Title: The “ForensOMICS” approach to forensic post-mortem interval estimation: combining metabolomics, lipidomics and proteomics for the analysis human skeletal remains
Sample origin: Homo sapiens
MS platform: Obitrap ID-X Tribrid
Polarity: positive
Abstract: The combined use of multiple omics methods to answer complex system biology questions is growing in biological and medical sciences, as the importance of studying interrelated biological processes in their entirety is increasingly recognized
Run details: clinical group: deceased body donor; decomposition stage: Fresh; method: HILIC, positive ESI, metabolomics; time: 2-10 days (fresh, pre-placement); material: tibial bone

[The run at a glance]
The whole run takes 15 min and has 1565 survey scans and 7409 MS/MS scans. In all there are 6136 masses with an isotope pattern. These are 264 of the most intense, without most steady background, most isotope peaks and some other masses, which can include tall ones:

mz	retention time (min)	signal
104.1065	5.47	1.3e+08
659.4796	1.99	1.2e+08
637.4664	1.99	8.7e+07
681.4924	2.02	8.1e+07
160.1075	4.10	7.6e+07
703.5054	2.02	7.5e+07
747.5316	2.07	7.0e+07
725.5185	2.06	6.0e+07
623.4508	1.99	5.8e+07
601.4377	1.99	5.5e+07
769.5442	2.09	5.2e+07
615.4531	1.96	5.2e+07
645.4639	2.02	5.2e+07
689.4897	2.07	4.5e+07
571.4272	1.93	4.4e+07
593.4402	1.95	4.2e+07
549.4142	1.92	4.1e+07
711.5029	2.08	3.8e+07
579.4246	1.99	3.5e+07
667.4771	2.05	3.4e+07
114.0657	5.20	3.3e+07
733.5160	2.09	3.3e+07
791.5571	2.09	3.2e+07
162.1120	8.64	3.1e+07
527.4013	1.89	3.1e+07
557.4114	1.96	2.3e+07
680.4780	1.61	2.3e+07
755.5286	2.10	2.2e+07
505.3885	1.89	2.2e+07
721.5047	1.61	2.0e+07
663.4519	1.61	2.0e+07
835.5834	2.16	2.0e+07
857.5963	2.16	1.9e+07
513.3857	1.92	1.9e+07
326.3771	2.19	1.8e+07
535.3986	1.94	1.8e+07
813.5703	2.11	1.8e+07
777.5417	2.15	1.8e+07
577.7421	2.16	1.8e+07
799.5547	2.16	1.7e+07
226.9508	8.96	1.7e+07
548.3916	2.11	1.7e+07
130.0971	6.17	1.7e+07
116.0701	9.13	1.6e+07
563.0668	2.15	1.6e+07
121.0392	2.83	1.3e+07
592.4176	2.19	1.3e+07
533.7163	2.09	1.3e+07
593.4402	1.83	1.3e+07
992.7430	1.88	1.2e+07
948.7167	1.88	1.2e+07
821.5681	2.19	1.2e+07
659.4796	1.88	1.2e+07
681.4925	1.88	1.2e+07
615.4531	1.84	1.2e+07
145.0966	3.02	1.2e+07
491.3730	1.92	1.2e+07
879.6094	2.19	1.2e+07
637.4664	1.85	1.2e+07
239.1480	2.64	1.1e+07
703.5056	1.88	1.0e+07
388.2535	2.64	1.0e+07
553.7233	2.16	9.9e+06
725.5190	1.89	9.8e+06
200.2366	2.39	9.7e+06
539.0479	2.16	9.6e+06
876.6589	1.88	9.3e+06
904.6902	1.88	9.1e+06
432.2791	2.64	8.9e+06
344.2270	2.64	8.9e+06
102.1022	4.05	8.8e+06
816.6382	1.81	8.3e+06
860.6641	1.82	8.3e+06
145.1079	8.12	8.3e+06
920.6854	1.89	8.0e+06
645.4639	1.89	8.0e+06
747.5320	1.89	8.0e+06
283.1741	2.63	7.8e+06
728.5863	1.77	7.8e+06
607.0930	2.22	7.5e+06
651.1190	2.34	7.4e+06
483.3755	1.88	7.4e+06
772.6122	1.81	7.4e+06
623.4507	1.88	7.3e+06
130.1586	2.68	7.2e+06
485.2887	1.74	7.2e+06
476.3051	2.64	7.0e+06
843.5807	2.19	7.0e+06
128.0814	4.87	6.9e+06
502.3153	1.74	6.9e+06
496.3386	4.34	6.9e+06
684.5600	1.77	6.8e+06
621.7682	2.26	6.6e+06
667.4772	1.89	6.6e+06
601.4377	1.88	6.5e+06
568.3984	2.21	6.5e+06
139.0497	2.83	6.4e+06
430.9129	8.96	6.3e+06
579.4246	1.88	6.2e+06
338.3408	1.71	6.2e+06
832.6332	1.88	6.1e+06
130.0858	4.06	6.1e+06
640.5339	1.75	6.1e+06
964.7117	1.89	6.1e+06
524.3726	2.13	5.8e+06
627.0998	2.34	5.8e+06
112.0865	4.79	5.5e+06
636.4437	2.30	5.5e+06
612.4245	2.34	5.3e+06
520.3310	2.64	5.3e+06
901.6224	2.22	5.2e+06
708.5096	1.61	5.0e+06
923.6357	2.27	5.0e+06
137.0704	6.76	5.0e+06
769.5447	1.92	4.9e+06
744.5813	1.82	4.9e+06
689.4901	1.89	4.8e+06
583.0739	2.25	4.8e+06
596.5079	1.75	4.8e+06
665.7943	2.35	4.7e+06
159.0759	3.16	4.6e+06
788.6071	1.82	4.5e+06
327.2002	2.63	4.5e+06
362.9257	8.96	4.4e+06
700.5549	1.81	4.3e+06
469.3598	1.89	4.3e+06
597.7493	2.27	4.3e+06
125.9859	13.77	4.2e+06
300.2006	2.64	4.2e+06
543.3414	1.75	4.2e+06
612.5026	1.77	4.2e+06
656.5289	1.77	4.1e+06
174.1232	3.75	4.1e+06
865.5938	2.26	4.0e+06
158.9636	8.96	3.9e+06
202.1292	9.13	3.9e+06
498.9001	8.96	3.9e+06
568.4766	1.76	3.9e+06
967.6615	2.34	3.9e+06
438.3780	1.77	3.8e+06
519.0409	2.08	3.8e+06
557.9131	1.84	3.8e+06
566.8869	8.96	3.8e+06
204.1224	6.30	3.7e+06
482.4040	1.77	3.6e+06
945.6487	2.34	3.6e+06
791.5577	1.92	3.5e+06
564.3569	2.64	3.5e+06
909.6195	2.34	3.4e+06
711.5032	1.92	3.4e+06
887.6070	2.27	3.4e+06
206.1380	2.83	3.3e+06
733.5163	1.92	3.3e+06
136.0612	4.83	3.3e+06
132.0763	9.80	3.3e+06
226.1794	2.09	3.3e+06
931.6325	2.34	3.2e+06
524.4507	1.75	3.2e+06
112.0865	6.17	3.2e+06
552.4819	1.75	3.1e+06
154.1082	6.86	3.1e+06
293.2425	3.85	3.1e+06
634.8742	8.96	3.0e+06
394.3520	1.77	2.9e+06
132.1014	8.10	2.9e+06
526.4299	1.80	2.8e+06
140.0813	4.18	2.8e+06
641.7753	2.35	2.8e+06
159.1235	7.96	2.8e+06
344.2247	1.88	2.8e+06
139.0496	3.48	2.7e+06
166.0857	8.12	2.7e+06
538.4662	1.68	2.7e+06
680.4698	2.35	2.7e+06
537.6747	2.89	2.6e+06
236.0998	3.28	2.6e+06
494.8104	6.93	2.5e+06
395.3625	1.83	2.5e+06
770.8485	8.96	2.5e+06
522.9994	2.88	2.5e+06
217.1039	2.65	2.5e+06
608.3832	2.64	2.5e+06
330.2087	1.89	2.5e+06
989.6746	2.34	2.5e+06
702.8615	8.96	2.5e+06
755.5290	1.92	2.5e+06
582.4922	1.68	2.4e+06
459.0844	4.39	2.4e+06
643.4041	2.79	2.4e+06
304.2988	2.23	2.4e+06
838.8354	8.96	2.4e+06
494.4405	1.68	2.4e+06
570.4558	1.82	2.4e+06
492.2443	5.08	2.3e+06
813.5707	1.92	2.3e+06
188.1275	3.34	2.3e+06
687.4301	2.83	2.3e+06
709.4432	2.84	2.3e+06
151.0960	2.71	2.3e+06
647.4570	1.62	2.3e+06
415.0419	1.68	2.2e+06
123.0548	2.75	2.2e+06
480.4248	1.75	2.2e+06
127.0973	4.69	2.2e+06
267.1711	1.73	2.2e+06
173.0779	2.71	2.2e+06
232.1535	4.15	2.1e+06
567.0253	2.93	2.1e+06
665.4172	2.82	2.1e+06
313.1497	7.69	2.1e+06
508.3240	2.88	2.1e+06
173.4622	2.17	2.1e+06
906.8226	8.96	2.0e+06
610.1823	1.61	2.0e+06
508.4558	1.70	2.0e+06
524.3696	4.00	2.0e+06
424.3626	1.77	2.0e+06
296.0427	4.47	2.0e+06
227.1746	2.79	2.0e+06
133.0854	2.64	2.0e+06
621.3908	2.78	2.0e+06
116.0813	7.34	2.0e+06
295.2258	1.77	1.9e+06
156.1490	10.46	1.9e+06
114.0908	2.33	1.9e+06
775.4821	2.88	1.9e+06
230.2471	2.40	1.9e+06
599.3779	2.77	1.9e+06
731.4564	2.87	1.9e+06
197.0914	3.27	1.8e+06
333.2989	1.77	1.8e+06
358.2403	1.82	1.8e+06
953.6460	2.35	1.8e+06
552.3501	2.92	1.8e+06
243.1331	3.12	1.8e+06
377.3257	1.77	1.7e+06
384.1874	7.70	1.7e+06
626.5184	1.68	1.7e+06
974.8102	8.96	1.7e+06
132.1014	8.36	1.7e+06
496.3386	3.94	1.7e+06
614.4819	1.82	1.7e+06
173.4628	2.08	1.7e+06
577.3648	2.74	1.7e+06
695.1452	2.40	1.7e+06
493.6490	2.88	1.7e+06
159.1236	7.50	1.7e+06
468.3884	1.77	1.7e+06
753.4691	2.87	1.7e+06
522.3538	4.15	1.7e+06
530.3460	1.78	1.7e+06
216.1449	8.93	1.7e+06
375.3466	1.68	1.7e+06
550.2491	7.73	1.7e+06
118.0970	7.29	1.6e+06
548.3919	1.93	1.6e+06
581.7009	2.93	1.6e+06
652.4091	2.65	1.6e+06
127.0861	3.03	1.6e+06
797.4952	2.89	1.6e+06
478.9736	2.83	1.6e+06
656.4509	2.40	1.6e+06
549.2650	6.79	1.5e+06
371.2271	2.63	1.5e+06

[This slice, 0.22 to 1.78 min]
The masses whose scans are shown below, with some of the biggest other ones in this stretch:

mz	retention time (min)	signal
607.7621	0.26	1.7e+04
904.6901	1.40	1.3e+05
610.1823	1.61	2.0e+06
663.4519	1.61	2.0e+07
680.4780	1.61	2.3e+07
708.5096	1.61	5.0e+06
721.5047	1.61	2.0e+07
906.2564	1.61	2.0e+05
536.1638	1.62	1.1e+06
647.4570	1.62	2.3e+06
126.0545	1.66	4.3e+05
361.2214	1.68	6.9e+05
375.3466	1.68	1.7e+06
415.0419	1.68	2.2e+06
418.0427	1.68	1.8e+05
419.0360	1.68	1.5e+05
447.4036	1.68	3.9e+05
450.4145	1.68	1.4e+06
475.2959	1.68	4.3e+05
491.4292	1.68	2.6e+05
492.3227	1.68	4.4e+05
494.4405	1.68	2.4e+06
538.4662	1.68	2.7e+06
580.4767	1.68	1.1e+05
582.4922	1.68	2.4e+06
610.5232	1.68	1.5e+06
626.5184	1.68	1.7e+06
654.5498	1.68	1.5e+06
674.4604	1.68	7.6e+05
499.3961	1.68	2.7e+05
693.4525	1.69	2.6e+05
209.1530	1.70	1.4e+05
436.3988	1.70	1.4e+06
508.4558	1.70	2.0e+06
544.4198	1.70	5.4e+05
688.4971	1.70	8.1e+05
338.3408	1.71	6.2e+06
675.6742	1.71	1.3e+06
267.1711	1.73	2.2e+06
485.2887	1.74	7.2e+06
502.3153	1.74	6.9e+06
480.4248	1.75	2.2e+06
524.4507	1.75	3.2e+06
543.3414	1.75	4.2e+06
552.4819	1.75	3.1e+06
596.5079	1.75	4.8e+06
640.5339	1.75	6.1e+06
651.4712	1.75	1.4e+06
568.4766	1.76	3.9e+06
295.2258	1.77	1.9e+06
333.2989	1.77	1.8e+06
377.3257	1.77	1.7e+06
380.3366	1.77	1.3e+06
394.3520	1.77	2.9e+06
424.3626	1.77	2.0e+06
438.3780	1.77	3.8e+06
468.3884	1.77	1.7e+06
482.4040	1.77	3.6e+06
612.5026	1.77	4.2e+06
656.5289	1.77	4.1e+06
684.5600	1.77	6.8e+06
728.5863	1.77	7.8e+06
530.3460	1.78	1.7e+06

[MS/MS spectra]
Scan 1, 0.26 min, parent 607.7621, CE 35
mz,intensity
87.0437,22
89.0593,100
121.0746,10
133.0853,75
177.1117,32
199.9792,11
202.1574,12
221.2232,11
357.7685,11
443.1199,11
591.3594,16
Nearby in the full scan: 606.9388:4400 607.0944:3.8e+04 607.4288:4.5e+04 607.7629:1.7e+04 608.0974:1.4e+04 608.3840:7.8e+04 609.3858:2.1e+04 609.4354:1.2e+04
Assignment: Unassigned. The spectrum may be mixed.

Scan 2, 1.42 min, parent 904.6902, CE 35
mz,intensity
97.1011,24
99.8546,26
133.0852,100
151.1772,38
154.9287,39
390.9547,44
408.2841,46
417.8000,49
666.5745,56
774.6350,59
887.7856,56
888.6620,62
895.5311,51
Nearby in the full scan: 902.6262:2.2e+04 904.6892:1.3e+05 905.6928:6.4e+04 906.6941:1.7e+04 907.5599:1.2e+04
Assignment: No annotation.

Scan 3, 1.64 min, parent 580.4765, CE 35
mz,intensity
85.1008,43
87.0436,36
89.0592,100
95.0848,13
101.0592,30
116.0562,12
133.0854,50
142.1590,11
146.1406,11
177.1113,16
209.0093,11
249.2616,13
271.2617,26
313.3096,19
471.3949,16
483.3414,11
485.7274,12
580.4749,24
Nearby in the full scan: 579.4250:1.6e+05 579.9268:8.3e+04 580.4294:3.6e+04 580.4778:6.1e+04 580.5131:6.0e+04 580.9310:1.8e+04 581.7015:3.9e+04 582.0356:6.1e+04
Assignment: Assigned product ions: 313.3096 C20H41O2+, 271.2617 C17H35O2+, 101.0592 C5H9O2+, 95.0848 C7H11+, 87.0436 C4H7O2+, 85.1008 C6H13+. Composition C31H66NO8+; not identified further. Confidence 0.91.

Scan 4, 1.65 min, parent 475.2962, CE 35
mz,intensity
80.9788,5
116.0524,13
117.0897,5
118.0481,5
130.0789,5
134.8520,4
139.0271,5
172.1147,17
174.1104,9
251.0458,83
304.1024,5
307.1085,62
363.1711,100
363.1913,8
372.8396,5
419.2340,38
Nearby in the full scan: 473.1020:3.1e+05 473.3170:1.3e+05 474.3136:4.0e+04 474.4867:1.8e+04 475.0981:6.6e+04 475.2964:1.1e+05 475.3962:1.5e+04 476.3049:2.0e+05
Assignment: Losses from the precursor: C4H8 to 419.2340. Fragments: 419.2340 C24H36O4P+, 363.1711 C20H28O4P+, 307.1085 C16H20O4P+, 251.0458 C12H12O4P+. Tentatively bis(2,4-ditert-butylphenyl) hydrogen phosphate, CC(C)(C)c1ccc(OP(=O)(O)Oc2ccc(C(C)(C)C)cc2C(C)(C)C)c(C(C)(C)C)c1 (C28H43O4P, [M+H]+). Confidence 0.57.
Candidates for C28H43O4P [M+H]+, with the chance of each:
- bis(2,4-ditert-butylphenyl) hydrogen phosphate, CC(C)(C)c1ccc(OP(=O)(O)Oc2ccc(C(C)(C)C)cc2C(C)(C)C)c(C(C)(C)C)c1, p=0.57
- not listed, p=0.43

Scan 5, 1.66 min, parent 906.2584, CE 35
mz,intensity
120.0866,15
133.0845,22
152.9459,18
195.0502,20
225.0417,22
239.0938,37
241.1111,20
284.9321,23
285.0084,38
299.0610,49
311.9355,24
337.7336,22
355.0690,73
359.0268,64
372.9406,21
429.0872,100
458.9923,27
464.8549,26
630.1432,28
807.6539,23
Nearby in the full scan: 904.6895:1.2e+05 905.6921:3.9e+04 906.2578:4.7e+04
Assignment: Reads as siloxane background ion. A better scan would help confirm this. Confidence 0.93.

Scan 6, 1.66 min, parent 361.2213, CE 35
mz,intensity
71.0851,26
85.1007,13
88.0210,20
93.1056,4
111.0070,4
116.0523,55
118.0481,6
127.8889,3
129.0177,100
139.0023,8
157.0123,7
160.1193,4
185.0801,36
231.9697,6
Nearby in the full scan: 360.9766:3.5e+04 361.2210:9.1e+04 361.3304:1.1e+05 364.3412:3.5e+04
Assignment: [M+H]+ of C18H32O7; a weak lead is Tributyl citrate, CCCCOC(=O)CC(O)(CC(=O)OCCCC)C(=O)OCCCC or something close to it. Confidence 0.65. The spectrum may be mixed.
Candidates for C18H32O7 [M+H]+, with the chance of each:
- Tributyl citrate, CCCCOC(=O)CC(O)(CC(=O)OCCCC)C(=O)OCCCC, p=0.45
- tris(2-methylpropyl) 2-hydroxypropane-1,2,3-tricarboxylate, CC(C)COC(=O)CC(O)(CC(=O)OCC(C)C)C(=O)OCC(C)C, p=0.10
- CCCCCCCCOC(=O)CC(O)(CC(=O)OCCCC)C(=O)O, p=0.08
- 2-(2-dodecoxy-2-oxoethyl)-2-hydroxybutanedioic acid, CCCCCCCCCCCCOC(=O)CC(O)(CC(=O)O)C(=O)O, p=0.07
- not listed, p=0.30

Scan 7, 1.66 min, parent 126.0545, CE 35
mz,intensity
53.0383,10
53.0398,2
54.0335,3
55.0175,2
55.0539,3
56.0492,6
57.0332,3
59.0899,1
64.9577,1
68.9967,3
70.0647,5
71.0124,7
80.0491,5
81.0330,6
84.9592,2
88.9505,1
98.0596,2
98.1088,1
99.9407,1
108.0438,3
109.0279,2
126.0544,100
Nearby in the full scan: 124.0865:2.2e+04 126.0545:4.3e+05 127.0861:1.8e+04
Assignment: C6H8NO2+; most likely C6H7NO2 as [M+H]+. No structure assigned. Confidence 0.99.
Candidates for C6H7NO2 [M+H]+, with the chance of each:
- 2-methyl-4H-1,4-oxazepin-5-one, CC1=CNC(=O)C=CO1, p=0.06
- Cc1occc(=O)c1N (in silico), p=0.04
- Cc1c(N)occc1=O (in silico), p=0.03
- not listed, p=0.87

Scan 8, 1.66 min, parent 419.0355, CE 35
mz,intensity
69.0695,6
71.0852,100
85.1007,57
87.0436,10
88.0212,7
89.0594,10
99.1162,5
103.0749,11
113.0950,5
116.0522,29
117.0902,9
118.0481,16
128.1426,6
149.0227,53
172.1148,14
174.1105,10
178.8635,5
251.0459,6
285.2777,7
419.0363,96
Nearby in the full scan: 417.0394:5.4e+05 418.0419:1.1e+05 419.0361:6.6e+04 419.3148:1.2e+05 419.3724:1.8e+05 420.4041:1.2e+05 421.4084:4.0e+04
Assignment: Not annotated. The spectrum may be mixed.

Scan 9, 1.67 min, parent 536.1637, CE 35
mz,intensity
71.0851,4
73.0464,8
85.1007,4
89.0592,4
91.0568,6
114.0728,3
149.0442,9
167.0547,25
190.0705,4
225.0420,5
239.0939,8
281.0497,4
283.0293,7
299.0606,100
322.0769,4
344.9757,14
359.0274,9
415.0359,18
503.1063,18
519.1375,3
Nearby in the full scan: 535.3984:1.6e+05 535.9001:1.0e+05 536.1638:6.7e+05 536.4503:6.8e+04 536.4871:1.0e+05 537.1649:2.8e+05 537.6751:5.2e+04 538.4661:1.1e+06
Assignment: Reads as siloxane background ion. Confidence 0.95.

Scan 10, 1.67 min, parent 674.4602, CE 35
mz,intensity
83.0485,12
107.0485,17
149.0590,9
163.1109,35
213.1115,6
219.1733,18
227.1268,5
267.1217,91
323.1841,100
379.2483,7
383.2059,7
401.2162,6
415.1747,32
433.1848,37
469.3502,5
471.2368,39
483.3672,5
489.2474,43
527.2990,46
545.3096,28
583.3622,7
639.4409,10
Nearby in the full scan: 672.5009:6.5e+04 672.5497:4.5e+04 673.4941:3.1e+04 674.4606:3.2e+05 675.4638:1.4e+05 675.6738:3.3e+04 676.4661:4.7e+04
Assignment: Tentatively CC(C)(C)c1cc(CCC(=O)OCC(CO)(CO)COC(=O)CCc2cc(C(C)(C)C)c(O)c(C(C)(C)C)c2)cc(C(C)(C)C)c1O (C39H60O8, [M+NH4]+). Confidence 0.58.
Candidates for C39H60O8 [M+NH4]+, with the chance of each:
- CC(C)(C)c1cc(CCC(=O)OCC(CO)(CO)COC(=O)CCc2cc(C(C)(C)C)c(O)c(C(C)(C)C)c2)cc(C(C)(C)C)c1O, p=0.58
- not listed, p=0.42

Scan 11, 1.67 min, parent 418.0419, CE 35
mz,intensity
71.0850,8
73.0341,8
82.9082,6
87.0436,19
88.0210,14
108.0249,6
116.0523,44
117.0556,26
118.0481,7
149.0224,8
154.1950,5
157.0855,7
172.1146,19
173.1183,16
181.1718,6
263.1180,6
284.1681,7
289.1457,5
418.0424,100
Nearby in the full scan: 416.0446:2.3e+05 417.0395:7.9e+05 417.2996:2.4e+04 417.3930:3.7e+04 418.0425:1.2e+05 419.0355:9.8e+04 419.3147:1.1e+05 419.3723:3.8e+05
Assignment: Unknown.

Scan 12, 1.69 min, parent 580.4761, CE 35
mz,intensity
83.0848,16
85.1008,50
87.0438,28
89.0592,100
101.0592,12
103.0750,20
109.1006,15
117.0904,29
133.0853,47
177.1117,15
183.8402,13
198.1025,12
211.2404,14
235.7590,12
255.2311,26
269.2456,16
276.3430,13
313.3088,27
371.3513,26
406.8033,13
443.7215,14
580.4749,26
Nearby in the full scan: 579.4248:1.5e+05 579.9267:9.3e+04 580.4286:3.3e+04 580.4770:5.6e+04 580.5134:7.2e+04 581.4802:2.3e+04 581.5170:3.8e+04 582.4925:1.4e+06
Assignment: Assigned product ions: 117.0904 C6H13O2+, 87.0438 C4H7O2+, 85.1008 C6H13+. Best ion formula, uncertain: C31H66NO8+. Confidence 0.87. The spectrum may be mixed.
Candidates for C31H62O8 [M+NH4]+, with the chance of each:
- CCCCCCCCCCCCCCCCOCCOCCOCCOCCOCCOCCOCC1CO1 (in silico), p=0.08
- CCCCCCCCCCCCCCCCOCCOCCOCC1COCCOCCOCCOCCO1 (in silico), p=0.07
- not listed, p=0.85

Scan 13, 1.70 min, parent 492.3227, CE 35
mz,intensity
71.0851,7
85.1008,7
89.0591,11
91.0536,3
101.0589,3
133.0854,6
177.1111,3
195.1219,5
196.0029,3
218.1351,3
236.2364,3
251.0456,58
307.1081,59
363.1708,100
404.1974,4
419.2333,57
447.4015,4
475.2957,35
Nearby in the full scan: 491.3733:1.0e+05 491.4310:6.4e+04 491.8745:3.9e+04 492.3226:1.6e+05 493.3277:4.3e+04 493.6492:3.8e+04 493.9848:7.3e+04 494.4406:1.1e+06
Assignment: Elutes with scan 4, and together they fit one molecule, C28H43O4P, as [M+H]+ there and [M+NH4]+ here. Losses from the precursor: NH3 to 475.2957. Fragment formulas: 475.2957 C28H44O4P+, 419.2333 C24H36O4P+, 363.1708 C20H28O4P+, 307.1081 C16H20O4P+, 251.0456 C12H12O4P+, 85.1008 C6H13+. Tentatively bis(2,4-ditert-butylphenyl) hydrogen phosphate, CC(C)(C)c1ccc(OP(=O)(O)Oc2ccc(C(C)(C)C)cc2C(C)(C)C)c(C(C)(C)C)c1 (C28H43O4P, [M+NH4]+). Confidence 0.61.
Candidates for C28H43O4P [M+NH4]+, with the chance of each:
- bis(2,4-ditert-butylphenyl) hydrogen phosphate, CC(C)(C)c1ccc(OP(=O)(O)Oc2ccc(C(C)(C)C)cc2C(C)(C)C)c(C(C)(C)C)c1, p=0.61
- bis(2,6-ditert-butylphenyl) hydrogen phosphate, CC(C)(C)c1cccc(C(C)(C)C)c1OP(=O)(O)Oc1c(C(C)(C)C)cccc1C(C)(C)C, p=0.04
- bis(3,5-ditert-butylphenyl) hydrogen phosphate, CC(C)(C)c1cc(OP(=O)(O)Oc2cc(C(C)(C)C)cc(C(C)(C)C)c2)cc(C(C)(C)C)c1, p=0.03
- not listed, p=0.32

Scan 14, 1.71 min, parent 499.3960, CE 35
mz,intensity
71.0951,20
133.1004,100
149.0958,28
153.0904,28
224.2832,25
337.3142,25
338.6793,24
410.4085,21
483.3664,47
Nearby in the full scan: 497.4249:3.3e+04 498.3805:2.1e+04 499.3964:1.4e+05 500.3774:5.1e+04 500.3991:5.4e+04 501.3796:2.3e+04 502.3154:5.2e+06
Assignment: No annotation.

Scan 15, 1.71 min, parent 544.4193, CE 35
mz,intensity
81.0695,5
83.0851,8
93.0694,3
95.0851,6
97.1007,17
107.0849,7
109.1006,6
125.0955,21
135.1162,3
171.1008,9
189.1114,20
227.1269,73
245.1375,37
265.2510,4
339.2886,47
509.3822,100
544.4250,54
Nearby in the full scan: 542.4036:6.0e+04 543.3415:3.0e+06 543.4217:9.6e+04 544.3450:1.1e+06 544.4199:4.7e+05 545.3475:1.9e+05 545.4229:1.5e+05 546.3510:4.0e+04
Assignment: Losses from the precursor: H2O + NH3 to 509.3822. Tentative formulas, best first: C30H58NO7+, score 0.92. If C30H58NO7+: assigned ions: 509.3822 C30H53O6+, 227.1269 C12H19O4+. The spectrum may be mixed.

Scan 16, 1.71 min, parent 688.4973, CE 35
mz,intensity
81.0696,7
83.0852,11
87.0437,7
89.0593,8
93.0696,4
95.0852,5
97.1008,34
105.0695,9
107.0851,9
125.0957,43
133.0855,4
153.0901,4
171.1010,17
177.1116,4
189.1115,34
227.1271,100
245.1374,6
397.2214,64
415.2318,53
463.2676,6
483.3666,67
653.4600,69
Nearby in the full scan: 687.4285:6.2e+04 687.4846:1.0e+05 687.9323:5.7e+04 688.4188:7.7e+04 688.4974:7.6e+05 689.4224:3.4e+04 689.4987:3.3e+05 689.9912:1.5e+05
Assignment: Losses from the precursor: H2O + NH3 to 653.4600. Best ion formula, uncertain: C37H70NO10+.

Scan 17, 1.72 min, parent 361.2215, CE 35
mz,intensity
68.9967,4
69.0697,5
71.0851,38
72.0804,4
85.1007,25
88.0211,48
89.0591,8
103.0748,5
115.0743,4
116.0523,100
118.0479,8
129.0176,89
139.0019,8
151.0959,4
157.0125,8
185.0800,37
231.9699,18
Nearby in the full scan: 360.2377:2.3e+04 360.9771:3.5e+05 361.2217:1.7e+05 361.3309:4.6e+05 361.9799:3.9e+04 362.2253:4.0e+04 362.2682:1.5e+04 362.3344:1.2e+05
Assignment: Composition C18H33O7+; not identified further. Confidence 0.96. The spectrum may be mixed.

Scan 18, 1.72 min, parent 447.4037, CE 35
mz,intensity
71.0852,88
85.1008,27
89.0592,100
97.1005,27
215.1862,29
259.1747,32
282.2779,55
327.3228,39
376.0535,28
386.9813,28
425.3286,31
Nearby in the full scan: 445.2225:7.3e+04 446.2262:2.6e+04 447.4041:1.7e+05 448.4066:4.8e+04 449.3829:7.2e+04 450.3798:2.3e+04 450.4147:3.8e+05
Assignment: Best ion formula, uncertain: C26H55O5+. A better scan would help confirm this.

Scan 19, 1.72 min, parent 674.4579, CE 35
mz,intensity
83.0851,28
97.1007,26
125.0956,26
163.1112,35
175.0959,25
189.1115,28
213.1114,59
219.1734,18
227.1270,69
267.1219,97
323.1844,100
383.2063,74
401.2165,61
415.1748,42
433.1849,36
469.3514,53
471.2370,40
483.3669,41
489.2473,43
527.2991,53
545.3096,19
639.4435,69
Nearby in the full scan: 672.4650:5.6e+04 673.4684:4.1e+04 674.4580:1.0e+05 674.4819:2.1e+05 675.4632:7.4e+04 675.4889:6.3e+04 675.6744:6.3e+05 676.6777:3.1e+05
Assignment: Composition C39H64NO8+; not identified further. Confidence 0.90. Likely class: Benzene and substituted derivatives. A better scan would help confirm this. The spectrum may be mixed.

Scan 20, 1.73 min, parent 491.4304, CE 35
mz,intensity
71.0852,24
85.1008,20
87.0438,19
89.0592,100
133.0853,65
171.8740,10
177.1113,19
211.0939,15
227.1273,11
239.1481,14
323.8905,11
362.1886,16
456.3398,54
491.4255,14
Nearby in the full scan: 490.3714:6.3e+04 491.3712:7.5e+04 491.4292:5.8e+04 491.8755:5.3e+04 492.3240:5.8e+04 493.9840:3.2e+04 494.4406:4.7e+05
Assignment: Not annotated. The spectrum may be mixed.

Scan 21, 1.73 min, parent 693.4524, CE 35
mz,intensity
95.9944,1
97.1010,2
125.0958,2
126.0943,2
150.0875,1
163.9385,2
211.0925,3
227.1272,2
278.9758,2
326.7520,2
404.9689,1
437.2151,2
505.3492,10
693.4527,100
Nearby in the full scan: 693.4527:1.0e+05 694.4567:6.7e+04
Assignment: Best ion formula, uncertain: C37H66NaO10+.

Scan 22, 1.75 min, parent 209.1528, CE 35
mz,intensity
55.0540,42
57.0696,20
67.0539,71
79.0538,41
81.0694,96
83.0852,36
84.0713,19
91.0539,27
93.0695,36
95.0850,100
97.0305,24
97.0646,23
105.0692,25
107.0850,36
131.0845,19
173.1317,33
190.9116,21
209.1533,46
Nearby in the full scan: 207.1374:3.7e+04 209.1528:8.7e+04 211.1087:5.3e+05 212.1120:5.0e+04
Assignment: Composition C13H21O2+; not identified further. Confidence 1.00.

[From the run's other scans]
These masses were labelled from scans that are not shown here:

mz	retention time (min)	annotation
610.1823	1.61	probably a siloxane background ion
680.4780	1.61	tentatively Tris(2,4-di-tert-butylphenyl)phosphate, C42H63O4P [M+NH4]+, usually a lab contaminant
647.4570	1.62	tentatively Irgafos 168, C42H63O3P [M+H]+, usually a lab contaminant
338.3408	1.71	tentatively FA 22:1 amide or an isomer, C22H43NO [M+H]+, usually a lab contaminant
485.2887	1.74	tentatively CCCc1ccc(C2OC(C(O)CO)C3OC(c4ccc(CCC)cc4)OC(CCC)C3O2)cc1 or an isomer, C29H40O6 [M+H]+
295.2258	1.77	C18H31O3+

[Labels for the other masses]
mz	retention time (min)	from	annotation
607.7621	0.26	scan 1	not assigned
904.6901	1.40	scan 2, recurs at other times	not assigned (perhaps background, or a peak's tail)
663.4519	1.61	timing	probably [M+H]+ of the molecule that gives 680.4780 (tentatively Tris(2,4-di-tert-butylphenyl)phosphate), usually a lab contaminant
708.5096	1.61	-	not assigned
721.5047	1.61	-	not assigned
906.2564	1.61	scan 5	probably a siloxane background ion
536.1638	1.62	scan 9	probably a siloxane background ion
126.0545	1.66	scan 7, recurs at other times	probably C6H7NO2 [M+H]+ (perhaps background, or a peak's tail)
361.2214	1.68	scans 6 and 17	tentatively Tributyl citrate or an isomer, C18H32O7 [M+H]+ (the spectrum may be mixed), usually a lab contaminant
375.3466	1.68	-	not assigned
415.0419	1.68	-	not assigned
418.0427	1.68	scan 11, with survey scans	probably an isotope peak of 415.0419
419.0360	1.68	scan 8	not assigned
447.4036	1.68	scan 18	tentatively C26H55O5+
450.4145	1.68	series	probably an ethoxylated polymer, in a series with steps of C2H4O
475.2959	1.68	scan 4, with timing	probably [M+H]+ of the molecule that gives 492.3227 (C28H43O4P), usually a lab contaminant
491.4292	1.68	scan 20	not assigned
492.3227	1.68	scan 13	tentatively bis(2,4-ditert-butylphenyl) hydrogen phosphate, C28H43O4P [M+NH4]+, usually a lab contaminant
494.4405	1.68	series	probably an ethoxylated polymer, in a series with steps of C2H4O
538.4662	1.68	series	probably an ethoxylated polymer, in a series with steps of C2H4O
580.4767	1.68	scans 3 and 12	C31H66NO8+
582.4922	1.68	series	probably an ethoxylated polymer, in a series with steps of C2H4O
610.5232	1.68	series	probably an ethoxylated polymer, in a series with steps of C2H4O
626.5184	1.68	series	probably an ethoxylated polymer, in a series with steps of C2H4O
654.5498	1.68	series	probably an ethoxylated polymer, in a series with steps of C2H4O
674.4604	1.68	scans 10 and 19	tentatively CC(C)(C)c1cc(CCC(=O)OCC(CO)(CO)COC(=O)CCc2cc(C(C)(C)C)c(O)c(C(C)(C)C)c2)cc(C(C)(C)C)c1O, C39H60O8 [M+NH4]+, usually a lab contaminant
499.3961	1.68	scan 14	not assigned
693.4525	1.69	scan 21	tentatively C37H66NaO10+
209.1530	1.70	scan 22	C13H21O2+
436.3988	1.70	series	probably an ethoxylated polymer, in a series with steps of C2H4O
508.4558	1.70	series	probably an ethoxylated polymer, in a series with steps of C2H4O
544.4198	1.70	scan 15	not assigned
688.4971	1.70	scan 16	tentatively C37H70NO10+
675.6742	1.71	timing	probably [2M+H]+ of the molecule that gives 338.3408 (tentatively FA 22:1 amide or an isomer), usually a lab contaminant
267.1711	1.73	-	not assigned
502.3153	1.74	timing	probably [M+NH4]+ of the molecule that gives 485.2887 (C29H40O6)
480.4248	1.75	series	probably an ethoxylated polymer, in a series with steps of C2H4O
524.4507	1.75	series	probably an ethoxylated polymer, in a series with steps of C2H4O
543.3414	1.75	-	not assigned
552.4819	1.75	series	probably an ethoxylated polymer, in a series with steps of C2H4O
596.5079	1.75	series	probably an ethoxylated polymer, in a series with steps of C2H4O
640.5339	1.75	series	probably an ethoxylated polymer, in a series with steps of C2H4O
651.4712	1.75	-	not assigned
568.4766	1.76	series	probably an ethoxylated polymer, in a series with steps of C2H4O
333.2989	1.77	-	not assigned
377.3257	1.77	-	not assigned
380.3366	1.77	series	probably an ethoxylated polymer, in a series with steps of C2H4O
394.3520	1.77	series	probably an ethoxylated polymer, in a series with steps of C2H4O
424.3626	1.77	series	probably an ethoxylated polymer, in a series with steps of C2H4O
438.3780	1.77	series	probably an ethoxylated polymer, in a series with steps of C2H4O
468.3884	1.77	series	probably an ethoxylated polymer, in a series with steps of C2H4O
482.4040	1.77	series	probably an ethoxylated polymer, in a series with steps of C2H4O
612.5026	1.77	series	probably an ethoxylated polymer, in a series with steps of C2H4O
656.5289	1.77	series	probably an ethoxylated polymer, in a series with steps of C2H4O
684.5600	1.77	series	probably an ethoxylated polymer, in a series with steps of C2H4O
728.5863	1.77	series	probably an ethoxylated polymer, in a series with steps of C2H4O
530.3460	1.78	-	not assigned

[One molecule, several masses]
- At 1.61 min, 2 masses probably come from one molecule, tentatively Tris(2,4-di-tert-butylphenyl)phosphate (C42H63O4P), usually a lab contaminant: 680.4780 [M+NH4]+ and 663.4519 [M+H]+.
- At 1.68 min, 2 masses probably come from one molecule, tentatively bis(2,4-ditert-butylphenyl) hydrogen phosphate (C28H43O4P), usually a lab contaminant: 492.3227 [M+NH4]+ and 475.2959 [M+H]+.
- At 1.71 min, 2 masses probably come from one molecule, tentatively FA 22:1 amide or an isomer (C22H43NO), usually a lab contaminant: 338.3408 [M+H]+ and 675.6742 [2M+H]+.
- At 1.74 min, 2 masses probably come from one molecule, tentatively CCCc1ccc(C2OC(C(O)CO)C3OC(c4ccc(CCC)cc4)OC(CCC)C3O2)cc1 or an isomer (C29H40O6): 485.2887 [M+H]+ and 502.3153 [M+NH4]+.